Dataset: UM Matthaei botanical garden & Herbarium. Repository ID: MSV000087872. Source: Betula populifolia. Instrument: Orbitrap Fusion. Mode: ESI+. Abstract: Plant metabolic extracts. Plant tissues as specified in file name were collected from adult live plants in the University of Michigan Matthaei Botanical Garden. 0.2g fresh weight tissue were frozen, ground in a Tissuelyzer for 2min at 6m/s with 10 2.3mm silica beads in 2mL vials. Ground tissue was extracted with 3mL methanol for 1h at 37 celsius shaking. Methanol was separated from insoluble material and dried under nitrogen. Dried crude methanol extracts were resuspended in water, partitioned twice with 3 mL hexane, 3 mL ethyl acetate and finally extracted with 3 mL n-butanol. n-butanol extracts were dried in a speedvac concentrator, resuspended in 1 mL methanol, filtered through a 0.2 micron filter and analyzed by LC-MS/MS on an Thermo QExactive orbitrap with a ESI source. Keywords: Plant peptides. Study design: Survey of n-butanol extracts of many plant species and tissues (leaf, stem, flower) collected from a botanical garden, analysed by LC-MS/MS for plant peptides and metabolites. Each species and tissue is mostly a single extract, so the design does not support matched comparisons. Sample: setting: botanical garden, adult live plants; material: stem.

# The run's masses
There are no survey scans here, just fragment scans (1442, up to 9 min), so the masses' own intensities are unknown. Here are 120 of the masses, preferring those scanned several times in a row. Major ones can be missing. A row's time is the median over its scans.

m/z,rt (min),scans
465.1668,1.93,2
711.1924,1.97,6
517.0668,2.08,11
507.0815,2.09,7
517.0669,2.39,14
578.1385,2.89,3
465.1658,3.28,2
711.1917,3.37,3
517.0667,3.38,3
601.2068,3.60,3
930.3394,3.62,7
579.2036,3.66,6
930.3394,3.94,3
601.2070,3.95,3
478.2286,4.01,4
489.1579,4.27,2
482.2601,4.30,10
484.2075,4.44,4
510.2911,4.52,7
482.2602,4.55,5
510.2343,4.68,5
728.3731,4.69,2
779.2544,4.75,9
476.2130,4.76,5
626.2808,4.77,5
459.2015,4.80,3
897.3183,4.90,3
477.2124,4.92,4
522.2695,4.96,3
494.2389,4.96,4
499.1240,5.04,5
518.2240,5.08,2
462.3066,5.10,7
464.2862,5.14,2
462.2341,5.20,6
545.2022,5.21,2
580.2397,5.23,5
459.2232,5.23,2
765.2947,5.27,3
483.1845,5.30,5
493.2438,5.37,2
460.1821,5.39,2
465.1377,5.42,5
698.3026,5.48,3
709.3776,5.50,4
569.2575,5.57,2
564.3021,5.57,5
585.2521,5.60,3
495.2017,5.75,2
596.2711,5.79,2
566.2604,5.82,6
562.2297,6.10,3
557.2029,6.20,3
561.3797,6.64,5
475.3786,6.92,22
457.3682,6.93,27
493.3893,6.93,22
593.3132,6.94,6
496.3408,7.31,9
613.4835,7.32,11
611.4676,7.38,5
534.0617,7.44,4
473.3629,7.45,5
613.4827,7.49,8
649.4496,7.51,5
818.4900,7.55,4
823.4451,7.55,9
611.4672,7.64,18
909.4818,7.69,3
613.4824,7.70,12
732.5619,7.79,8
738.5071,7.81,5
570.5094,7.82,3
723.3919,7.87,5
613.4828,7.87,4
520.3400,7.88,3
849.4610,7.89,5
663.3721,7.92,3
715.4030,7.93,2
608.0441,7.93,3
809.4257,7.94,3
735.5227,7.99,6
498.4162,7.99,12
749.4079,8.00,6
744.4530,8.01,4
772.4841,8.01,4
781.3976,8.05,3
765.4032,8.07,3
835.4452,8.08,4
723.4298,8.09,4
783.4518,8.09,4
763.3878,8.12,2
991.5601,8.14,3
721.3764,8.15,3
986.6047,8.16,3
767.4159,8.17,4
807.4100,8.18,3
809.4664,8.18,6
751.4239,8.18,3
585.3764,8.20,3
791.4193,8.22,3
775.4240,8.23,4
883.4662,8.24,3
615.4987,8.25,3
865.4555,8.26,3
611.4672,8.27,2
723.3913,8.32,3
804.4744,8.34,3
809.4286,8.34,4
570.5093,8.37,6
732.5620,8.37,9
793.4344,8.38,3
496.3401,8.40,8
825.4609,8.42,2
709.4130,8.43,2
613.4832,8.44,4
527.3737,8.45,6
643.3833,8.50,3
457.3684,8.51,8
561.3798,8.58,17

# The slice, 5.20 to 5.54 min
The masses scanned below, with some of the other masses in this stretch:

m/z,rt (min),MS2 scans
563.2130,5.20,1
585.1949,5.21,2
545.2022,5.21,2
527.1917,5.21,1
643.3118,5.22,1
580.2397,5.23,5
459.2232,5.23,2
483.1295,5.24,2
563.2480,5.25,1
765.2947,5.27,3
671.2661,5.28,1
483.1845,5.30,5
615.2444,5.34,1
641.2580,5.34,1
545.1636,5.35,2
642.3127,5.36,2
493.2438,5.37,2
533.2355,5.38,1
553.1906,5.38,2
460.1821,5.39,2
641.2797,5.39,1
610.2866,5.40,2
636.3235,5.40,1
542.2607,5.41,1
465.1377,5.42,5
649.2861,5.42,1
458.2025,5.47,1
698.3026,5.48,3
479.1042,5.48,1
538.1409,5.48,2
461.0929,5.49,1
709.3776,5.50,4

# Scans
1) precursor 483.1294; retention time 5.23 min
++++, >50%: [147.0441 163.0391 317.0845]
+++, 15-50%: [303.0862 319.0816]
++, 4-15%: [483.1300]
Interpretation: Composition C25H23O10+; not identified further.
Peaks: 147.0441 = C9H7O2+; 163.0391 = C9H7O3+; 303.0862 = C16H15O6+; 319.0816 = C16H15O7+; 483.1300 = C25H23O10+ precursor

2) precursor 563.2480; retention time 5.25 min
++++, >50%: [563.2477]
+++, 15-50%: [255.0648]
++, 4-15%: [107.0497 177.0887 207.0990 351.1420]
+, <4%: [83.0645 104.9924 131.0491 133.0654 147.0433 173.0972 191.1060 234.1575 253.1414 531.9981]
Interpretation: C29H39O11+; most likely C29H38O11 as [M+H]+. No structure assigned. Likely class: Prenol lipids. A better scan would help confirm this.
Peaks: 107.0497 = C7H7O+; 131.0491 = C9H7O+; 133.0654 = C9H9O+; 147.0433 = C9H7O2+; 173.0972 = C12H13O+; 191.1060 = C12H15O2+; 255.0648 = C15H11O4+; 563.2477 = C29H39O11+ precursor

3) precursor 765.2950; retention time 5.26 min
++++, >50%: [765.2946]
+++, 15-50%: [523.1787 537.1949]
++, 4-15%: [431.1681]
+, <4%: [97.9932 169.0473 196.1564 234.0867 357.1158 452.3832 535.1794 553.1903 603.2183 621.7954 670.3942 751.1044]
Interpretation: C35H50NaO17+; most likely C35H50O17 as [M+Na]+. No structure assigned. Another ion of the same compound would help confirm this.
Peaks: 169.0473 = C6H10NaO4+; 234.0867 = C11H15NaO4+•; 357.1158 = C14H22NaO9+; 431.1681 = C21H28NaO8+; 523.1787 = C23H32NaO12+; 765.2946 = C35H50NaO17+ precursor

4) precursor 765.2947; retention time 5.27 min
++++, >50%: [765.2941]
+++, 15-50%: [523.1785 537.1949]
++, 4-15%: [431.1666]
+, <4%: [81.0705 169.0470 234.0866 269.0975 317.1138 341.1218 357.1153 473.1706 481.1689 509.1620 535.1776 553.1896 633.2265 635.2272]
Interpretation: C35H50NaO17+; most likely C35H50O17 as [M+Na]+. No structure assigned. Another ion of the same compound would help confirm this.
Peaks: 81.0705 = C6H9+; 169.0470 = C6H10NaO4+; 234.0866 = C11H15NaO4+•; 317.1138 = C19H18NaO3+; 357.1153 = C14H22NaO9+; 431.1666 = C21H28NaO8+; 509.1620 = C22H30NaO12+; 523.1785 = C23H32NaO12+; 535.1776 = C24H32NaO12+; 765.2941 = C35H50NaO17+ precursor

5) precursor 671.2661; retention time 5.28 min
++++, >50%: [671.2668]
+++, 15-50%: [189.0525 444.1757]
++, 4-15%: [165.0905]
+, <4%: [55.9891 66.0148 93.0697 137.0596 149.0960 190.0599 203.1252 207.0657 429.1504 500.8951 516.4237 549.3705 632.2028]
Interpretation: C33H44NaO13+; most likely C33H44O13 as [M+Na]+. No structure assigned. A better scan would help confirm this.
Peaks: 93.0697 = C7H9+; 137.0596 = C8H9O2+; 149.0960 = C10H13O+; 165.0905 = C10H13O2+; 189.0525 = C9H10NaO3+; 207.0657 = C11H11O4+; 429.1504 = C21H26NaO8+; 444.1757 = C22H29NaO8+•; 671.2668 = C33H44NaO13+ precursor

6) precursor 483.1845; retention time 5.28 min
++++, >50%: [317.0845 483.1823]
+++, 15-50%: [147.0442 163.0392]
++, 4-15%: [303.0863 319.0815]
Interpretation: C21H32NaO11+; most likely C21H32O11 as [M+Na]+. No structure assigned. A better scan would help confirm this.
Peaks: 147.0442 = C9H7O2+; 163.0392 = C9H7O3+; 317.0845 = C11H18NaO9+; 483.1823 = C21H32NaO11+ precursor

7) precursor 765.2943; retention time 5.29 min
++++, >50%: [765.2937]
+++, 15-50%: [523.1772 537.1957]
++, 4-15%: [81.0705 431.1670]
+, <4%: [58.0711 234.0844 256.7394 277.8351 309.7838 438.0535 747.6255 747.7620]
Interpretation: C35H50NaO17+; most likely C35H50O17 as [M+Na]+. No structure assigned. Another ion of the same compound would help confirm this.
Peaks: 81.0705 = C6H9+; 431.1670 = C21H28NaO8+; 523.1772 = C23H32NaO12+; 765.2937 = C35H50NaO17+ precursor

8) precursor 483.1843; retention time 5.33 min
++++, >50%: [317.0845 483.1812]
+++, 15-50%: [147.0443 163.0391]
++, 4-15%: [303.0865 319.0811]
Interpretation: C21H32NaO11+; most likely C21H32O11 as [M+Na]+. No structure assigned. A better scan would help confirm this.
Peaks: 147.0443 = C9H7O2+; 163.0391 = C9H7O3+; 317.0845 = C11H18NaO9+; 483.1812 = C21H32NaO11+ precursor

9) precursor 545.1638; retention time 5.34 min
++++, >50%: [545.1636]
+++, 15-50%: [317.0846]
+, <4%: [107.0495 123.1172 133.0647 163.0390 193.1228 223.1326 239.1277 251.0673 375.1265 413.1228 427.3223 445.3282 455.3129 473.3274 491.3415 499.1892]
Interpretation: C25H30NaO12+; most likely C25H30O12 as [M+Na]+. No structure assigned.
Peaks: 107.0495 = C7H7O+; 123.1172 = C9H15+; 133.0647 = C9H9O+; 163.0390 = C9H7O3+; 193.1228 = C12H17O2+; 223.1326 = C13H19O3+; 239.1277 = C13H19O4+; 251.0673 = C14H12NaO3+; 317.0846 = C11H18NaO9+; 375.1265 = C14H24NaO10+; 545.1636 = C25H30NaO12+ precursor

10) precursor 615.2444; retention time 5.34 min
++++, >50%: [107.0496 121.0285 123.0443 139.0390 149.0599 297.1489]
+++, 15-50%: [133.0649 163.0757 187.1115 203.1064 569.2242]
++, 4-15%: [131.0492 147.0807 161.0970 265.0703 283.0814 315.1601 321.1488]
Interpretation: C30H40NaO12+; most likely C30H40O12 as [M+Na]+. No structure assigned. Another ion of the same compound would help confirm this.
Peaks: 107.0496 = C7H7O+; 121.0285 = C7H5O2+; 123.0443 = C7H7O2+; 131.0492 = C9H7O+; 133.0649 = C9H9O+; 139.0390 = C7H7O3+; 147.0807 = C10H11O+; 149.0599 = C9H9O2+; 161.0970 = C11H13O+; 163.0757 = C10H11O2+; 187.1115 = C13H15O+; 203.1064 = C13H15O2+; 265.0703 = C13H13O6+; 283.0814 = C13H15O7+; 297.1489 = C19H21O3+; 315.1601 = C19H23O4+; 321.1488 = C21H21O3+

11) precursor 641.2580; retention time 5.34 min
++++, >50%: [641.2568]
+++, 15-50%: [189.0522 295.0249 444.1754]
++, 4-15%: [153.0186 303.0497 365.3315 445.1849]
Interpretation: Best ion formula, uncertain: C29H41N2O14+. Another ion of the same compound would help confirm this.
Peaks: 153.0186 = C7H5O4+; 303.0497 = C15H11O7+; 444.1754 = C19H28N2O10+•; 445.1849 = C24H29O8+; 641.2568 = C29H41N2O14+ precursor

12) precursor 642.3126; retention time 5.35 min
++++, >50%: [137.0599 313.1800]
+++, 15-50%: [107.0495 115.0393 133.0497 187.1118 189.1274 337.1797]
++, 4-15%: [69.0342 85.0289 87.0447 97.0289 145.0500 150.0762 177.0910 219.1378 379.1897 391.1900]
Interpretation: C31H48NO13+; most likely C31H44O13 as [M+NH4]+. No structure assigned. Likely class: Diarylheptanoids.
Peaks: 69.0342 = C4H5O+; 85.0289 = C4H5O2+; 87.0447 = C4H7O2+; 97.0289 = C5H5O2+; 107.0495 = C7H7O+; 115.0393 = C5H7O3+; 133.0497 = C5H9O4+; 137.0599 = C8H9O2+; 145.0500 = C6H9O4+; 150.0762 = C5H12NO4+; 177.0910 = C11H13O2+; 187.1118 = C13H15O+; 189.1274 = C13H17O+; 219.1378 = C14H19O2+; 313.1800 = C20H25O3+; 337.1797 = C22H25O3+

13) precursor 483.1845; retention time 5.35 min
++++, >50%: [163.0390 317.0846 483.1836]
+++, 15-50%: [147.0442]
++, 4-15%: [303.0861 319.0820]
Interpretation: C21H32NaO11+; most likely C21H32O11 as [M+Na]+. No structure assigned. A better scan would help confirm this.
Peaks: 147.0442 = C9H7O2+; 163.0390 = C9H7O3+; 317.0846 = C11H18NaO9+; 483.1836 = C21H32NaO11+ precursor

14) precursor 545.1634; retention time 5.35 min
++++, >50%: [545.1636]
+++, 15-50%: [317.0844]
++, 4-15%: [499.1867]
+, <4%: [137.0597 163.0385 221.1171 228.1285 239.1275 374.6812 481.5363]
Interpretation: Best ion formula, uncertain: C25H30NaO12+.
Peaks: 137.0597 = C8H9O2+; 163.0385 = C9H7O3+; 221.1171 = C13H17O3+; 239.1275 = C13H19O4+; 317.0844 = C11H18NaO9+; 545.1636 = C25H30NaO12+ precursor

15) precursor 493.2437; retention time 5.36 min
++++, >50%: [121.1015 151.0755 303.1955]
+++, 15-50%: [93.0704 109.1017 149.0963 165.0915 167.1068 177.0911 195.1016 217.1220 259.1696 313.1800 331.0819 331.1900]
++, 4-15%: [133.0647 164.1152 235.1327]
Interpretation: Composition C26H37O9+; not identified further. A better scan would help confirm this.
Peaks: 93.0704 = C7H9+; 109.1017 = C8H13+; 121.1015 = C9H13+; 133.0647 = C9H9O+; 149.0963 = C10H13O+; 151.0755 = C9H11O2+; 165.0915 = C10H13O2+; 167.1068 = C10H15O2+; 177.0911 = C11H13O2+; 195.1016 = C11H15O3+; 217.1220 = C14H17O2+; 235.1327 = C14H19O3+; 259.1696 = C17H23O2+; 303.1955 = C19H27O3+; 313.1800 = C20H25O3+; 331.1900 = C20H27O4+

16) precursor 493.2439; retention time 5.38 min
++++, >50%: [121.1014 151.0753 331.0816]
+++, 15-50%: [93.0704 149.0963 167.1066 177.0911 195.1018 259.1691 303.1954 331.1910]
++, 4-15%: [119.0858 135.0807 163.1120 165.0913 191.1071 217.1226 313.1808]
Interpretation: Composition C26H37O9+; not identified further. A better scan would help confirm this.
Peaks: 93.0704 = C7H9+; 119.0858 = C9H11+; 121.1014 = C9H13+; 135.0807 = C9H11O+; 149.0963 = C10H13O+; 151.0753 = C9H11O2+; 163.1120 = C11H15O+; 165.0913 = C10H13O2+; 167.1066 = C10H15O2+; 177.0911 = C11H13O2+; 191.1071 = C12H15O2+; 195.1018 = C11H15O3+; 217.1226 = C14H17O2+; 259.1691 = C17H23O2+; 303.1954 = C19H27O3+; 313.1808 = C20H25O3+; 331.1910 = C20H27O4+

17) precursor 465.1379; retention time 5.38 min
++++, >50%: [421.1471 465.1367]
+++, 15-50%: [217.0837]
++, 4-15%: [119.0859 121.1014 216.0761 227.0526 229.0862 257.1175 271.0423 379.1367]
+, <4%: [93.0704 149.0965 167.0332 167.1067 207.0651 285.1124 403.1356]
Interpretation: C20H26NaO11+; most likely C20H26O11 as [M+Na]+. No structure assigned.
Peaks: 119.0859 = C9H11+; 121.1014 = C9H13+; 149.0965 = C10H13O+; 167.1067 = C10H15O2+; 207.0651 = C11H11O4+; 216.0761 = C11H13NaO3+•; 217.0837 = C11H14NaO3+; 227.0526 = C8H12NaO6+; 229.0862 = C14H13O3+; 257.1175 = C16H17O3+; 271.0423 = C9H12NaO8+; 379.1367 = C17H24NaO8+; 421.1471 = C19H26NaO9+; 465.1367 = C20H26NaO11+ precursor
Ranked candidates for C20H26O11 [M+Na]+: CC=Cc1cc(OC)c(OC2OC(COC(=O)CC(=O)O)C(O)C(O)C2O)c(OC)c1 (in silico) 0.18; something else 0.82

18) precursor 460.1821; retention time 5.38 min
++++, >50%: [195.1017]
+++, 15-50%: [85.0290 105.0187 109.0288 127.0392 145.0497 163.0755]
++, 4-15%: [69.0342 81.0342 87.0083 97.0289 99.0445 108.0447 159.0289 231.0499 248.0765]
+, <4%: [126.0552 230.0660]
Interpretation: Appears at about the same time as scan 17, and together they fit one molecule, C20H26O11, as [M+Na]+ there and [M+NH4]+ here. That would make the ion C20H30NO11+.
Peaks: 69.0342 = C4H5O+; 81.0342 = C5H5O+; 85.0290 = C4H5O2+; 87.0083 = C3H3O3+; 97.0289 = C5H5O2+; 99.0445 = C5H7O2+; 105.0187 = C3H5O4+; 109.0288 = C6H5O2+; 127.0392 = C6H7O3+; 145.0497 = C6H9O4+; 159.0289 = C6H7O5+; 163.0755 = C10H11O2+; 195.1017 = C11H15O3+; 231.0499 = C9H11O7+; 248.0765 = C9H14NO7+
Ranked candidates for C20H26O11 [M+NH4]+: C=CCc1cc(OC)c(OC2OC(COC(=O)CC(=O)O)C(O)C(O)C2O)c(OC)c1 (in silico) 0.11; something else 0.89

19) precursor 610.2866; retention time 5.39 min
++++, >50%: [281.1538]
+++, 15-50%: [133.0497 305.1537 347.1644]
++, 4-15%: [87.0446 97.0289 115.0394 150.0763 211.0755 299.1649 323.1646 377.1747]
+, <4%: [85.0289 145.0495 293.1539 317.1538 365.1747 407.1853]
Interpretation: Elutes with scan 10, and the two masses fit one molecule, C30H40O12, as [M+Na]+ there and [M+NH4]+ here. Tentatively Aceroside III, OCC1(O)COC(OCC2OC(OC3CCCCc4ccc(O)c(c4)Oc4ccc(cc4)CC3)C(O)C(O)C2O)C1O or a related isomer (C30H40O12, [M+NH4]+).
Peaks: 87.0446 = C4H7O2+; 97.0289 = C5H5O2+; 115.0394 = C5H7O3+; 133.0497 = C5H9O4+; 150.0763 = C5H12NO4+; 211.0755 = C14H11O2+; 281.1538 = C19H21O2+; 299.1649 = C19H23O3+; 305.1537 = C21H21O2+; 323.1646 = C21H23O3+
Ranked candidates for C30H40O12 [M+NH4]+: Aceroside III, OCC1(O)COC(OCC2OC(OC3CCCCc4ccc(O)c(c4)Oc4ccc(cc4)CC3)C(O)C(O)C2O)C1O 0.34; OCC1(O)COC(OCC2OC(OC3CCCCc4ccc(O)c(c4)Oc4cccc(c4)CC3)C(O)C(O)C2O)C1O 0.13; something else 0.53

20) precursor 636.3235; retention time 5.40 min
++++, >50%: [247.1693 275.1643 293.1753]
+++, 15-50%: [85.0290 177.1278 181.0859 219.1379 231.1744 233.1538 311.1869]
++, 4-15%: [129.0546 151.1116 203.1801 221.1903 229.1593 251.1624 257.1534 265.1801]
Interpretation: Best ion formula, uncertain: C29H50NO14+.
Peaks: 85.0290 = C4H5O2+; 129.0546 = C6H9O3+; 151.1116 = C10H15O+; 177.1278 = C12H17O+; 181.0859 = C10H13O3+; 203.1801 = C15H23+; 219.1379 = C14H19O2+; 221.1903 = C15H25O+; 229.1593 = C16H21O+; 231.1744 = C16H23O+; 233.1538 = C15H21O2+; 247.1693 = C16H23O2+; 257.1534 = C17H21O2+; 265.1801 = C16H25O3+; 275.1643 = C17H23O3+; 293.1753 = C17H25O4+; 311.1869 = C17H27O5+

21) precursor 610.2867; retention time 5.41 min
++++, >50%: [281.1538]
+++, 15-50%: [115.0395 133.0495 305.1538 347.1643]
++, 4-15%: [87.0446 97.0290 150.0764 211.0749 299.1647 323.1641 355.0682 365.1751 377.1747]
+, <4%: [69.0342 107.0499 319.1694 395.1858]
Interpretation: Appears at about the same time as scan 10, and together they fit one molecule, C30H40O12, as [M+Na]+ there and [M+NH4]+ here. Tentatively Aceroside III, OCC1(O)COC(OCC2OC(OC3CCCCc4ccc(O)c(c4)Oc4ccc(cc4)CC3)C(O)C(O)C2O)C1O or a related isomer (C30H40O12, [M+NH4]+).
Peaks: 87.0446 = C4H7O2+; 97.0290 = C5H5O2+; 115.0395 = C5H7O3+; 133.0495 = C5H9O4+; 150.0764 = C5H12NO4+; 211.0749 = C14H11O2+; 281.1538 = C19H21O2+; 299.1647 = C19H23O3+; 305.1538 = C21H21O2+; 323.1641 = C21H23O3+
Ranked candidates for C30H40O12 [M+NH4]+: Aceroside III, OCC1(O)COC(OCC2OC(OC3CCCCc4ccc(O)c(c4)Oc4ccc(cc4)CC3)C(O)C(O)C2O)C1O 0.34; OCC1(O)COC(OCC2OC(OC3CCCCc4ccc(O)c(c4)Oc4cccc(c4)CC3)C(O)C(O)C2O)C1O 0.13; something else 0.53

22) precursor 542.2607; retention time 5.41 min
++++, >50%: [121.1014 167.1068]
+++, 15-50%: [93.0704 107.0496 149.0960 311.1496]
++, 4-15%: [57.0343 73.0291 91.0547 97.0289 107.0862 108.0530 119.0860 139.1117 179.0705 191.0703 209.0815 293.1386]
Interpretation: C26H40NO11+; most likely C26H36O11 as [M+NH4]+. No structure assigned.
Peaks: 57.0343 = C3H5O+; 73.0291 = C3H5O2+; 91.0547 = C7H7+; 93.0704 = C7H9+; 97.0289 = C5H5O2+; 107.0496 = C7H7O+; 107.0862 = C8H11+; 119.0860 = C9H11+; 121.1014 = C9H13+; 139.1117 = C9H15O+; 149.0960 = C10H13O+; 167.1068 = C10H15O2+; 179.0705 = C10H11O3+; 191.0703 = C11H11O3+; 209.0815 = C11H13O4+; 293.1386 = C16H21O5+; 311.1496 = C16H23O6+

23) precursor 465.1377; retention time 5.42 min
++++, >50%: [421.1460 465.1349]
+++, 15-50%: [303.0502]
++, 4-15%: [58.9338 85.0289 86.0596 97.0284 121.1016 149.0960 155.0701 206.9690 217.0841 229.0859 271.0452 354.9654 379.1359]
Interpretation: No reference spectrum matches. No formula scored well. Small ions: 121.1016 C9H13+, 86.0596 C4H8NO+, 85.0289 C4H5O2+.

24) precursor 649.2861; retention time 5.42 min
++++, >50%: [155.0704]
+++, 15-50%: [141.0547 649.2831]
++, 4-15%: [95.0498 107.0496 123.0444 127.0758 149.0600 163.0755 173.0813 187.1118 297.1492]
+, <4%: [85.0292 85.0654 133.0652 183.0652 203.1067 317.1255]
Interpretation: Best ion formula, uncertain: C33H45O13+.
Peaks: 95.0498 = C6H7O+; 107.0496 = C7H7O+; 123.0444 = C7H7O2+; 127.0758 = C7H11O2+; 141.0547 = C7H9O3+; 149.0600 = C9H9O2+; 155.0704 = C8H11O3+; 163.0755 = C10H11O2+; 173.0813 = C8H13O4+; 187.1118 = C13H15O+; 297.1492 = C19H21O3+; 649.2831 = C33H45O13+ precursor

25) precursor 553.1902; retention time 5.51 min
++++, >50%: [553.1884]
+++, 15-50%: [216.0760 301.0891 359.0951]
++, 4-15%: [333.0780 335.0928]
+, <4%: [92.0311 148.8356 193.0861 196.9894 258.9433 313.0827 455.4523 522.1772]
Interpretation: Best ion formula, uncertain: C24H34NaO13+.
Peaks: 193.0861 = C11H13O3+; 216.0760 = C11H13NaO3+•; 301.0891 = C11H18NaO8+; 333.0780 = C11H18NaO10+; 359.0951 = C13H20NaO10+; 553.1884 = C24H34NaO13+ precursor

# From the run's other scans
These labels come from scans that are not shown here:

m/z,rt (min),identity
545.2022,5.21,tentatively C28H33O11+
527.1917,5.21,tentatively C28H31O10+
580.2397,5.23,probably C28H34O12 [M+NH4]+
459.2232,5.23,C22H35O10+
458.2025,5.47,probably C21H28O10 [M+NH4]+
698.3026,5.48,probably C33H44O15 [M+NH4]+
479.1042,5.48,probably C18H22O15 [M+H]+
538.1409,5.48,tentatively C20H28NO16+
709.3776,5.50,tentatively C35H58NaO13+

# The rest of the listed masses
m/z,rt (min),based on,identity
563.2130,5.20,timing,probably [M+H]+ of the molecule that gives 580.2397 (C28H34O12)
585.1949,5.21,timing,probably [M+Na]+ of the molecule that gives 580.2397 (C28H34O12)
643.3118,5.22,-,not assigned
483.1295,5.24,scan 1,C25H23O10+
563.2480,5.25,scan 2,probably C29H38O11 [M+H]+
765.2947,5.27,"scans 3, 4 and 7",probably C35H50O17 [M+Na]+
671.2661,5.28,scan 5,probably C33H44O13 [M+Na]+
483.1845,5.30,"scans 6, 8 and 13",probably C21H32O11 [M+Na]+
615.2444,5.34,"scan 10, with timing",probably [M+Na]+ of the molecule that gives 610.2866 (tentatively Aceroside III or an isomer)
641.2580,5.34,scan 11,tentatively C29H41N2O14+
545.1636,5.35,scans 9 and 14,probably C25H30O12 [M+Na]+
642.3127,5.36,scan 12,probably C31H44O13 [M+NH4]+
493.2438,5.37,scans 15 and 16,probably C26H37O9+
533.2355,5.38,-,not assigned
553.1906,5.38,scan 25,tentatively C24H34NaO13+
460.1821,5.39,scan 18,probably C20H26O11 [M+NH4]+
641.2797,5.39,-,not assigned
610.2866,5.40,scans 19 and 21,"tentatively Aceroside III or an isomer, C30H40O12 [M+NH4]+"
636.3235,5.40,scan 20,tentatively C29H50NO14+
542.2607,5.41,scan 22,probably C26H36O11 [M+NH4]+
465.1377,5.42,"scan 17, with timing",probably [M+Na]+ of the molecule that gives 460.1821 (C20H26O11)
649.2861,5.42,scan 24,tentatively C33H45O13+
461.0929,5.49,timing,probably [M+H-H2O]+ of the molecule that gives 479.1042 (C18H22O15)

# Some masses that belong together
- At 5.23 min, 3 masses probably come from one molecule, C28H34O12: 580.2397 [M+NH4]+, 563.2130 [M+H]+ and 585.1949 [M+Na]+.
- At 5.39 min, 2 masses probably come from one molecule, C20H26O11: 460.1821 [M+NH4]+ and 465.1377 [M+Na]+.
- At 5.40 min, 2 masses probably come from one molecule, tentatively Aceroside III or an isomer (C30H40O12): 610.2866 [M+NH4]+ and 615.2444 [M+Na]+.
- At 5.48 min, 2 masses probably come from one molecule, C18H22O15: 479.1042 [M+H]+ and 461.0929 [M+H-H2O]+.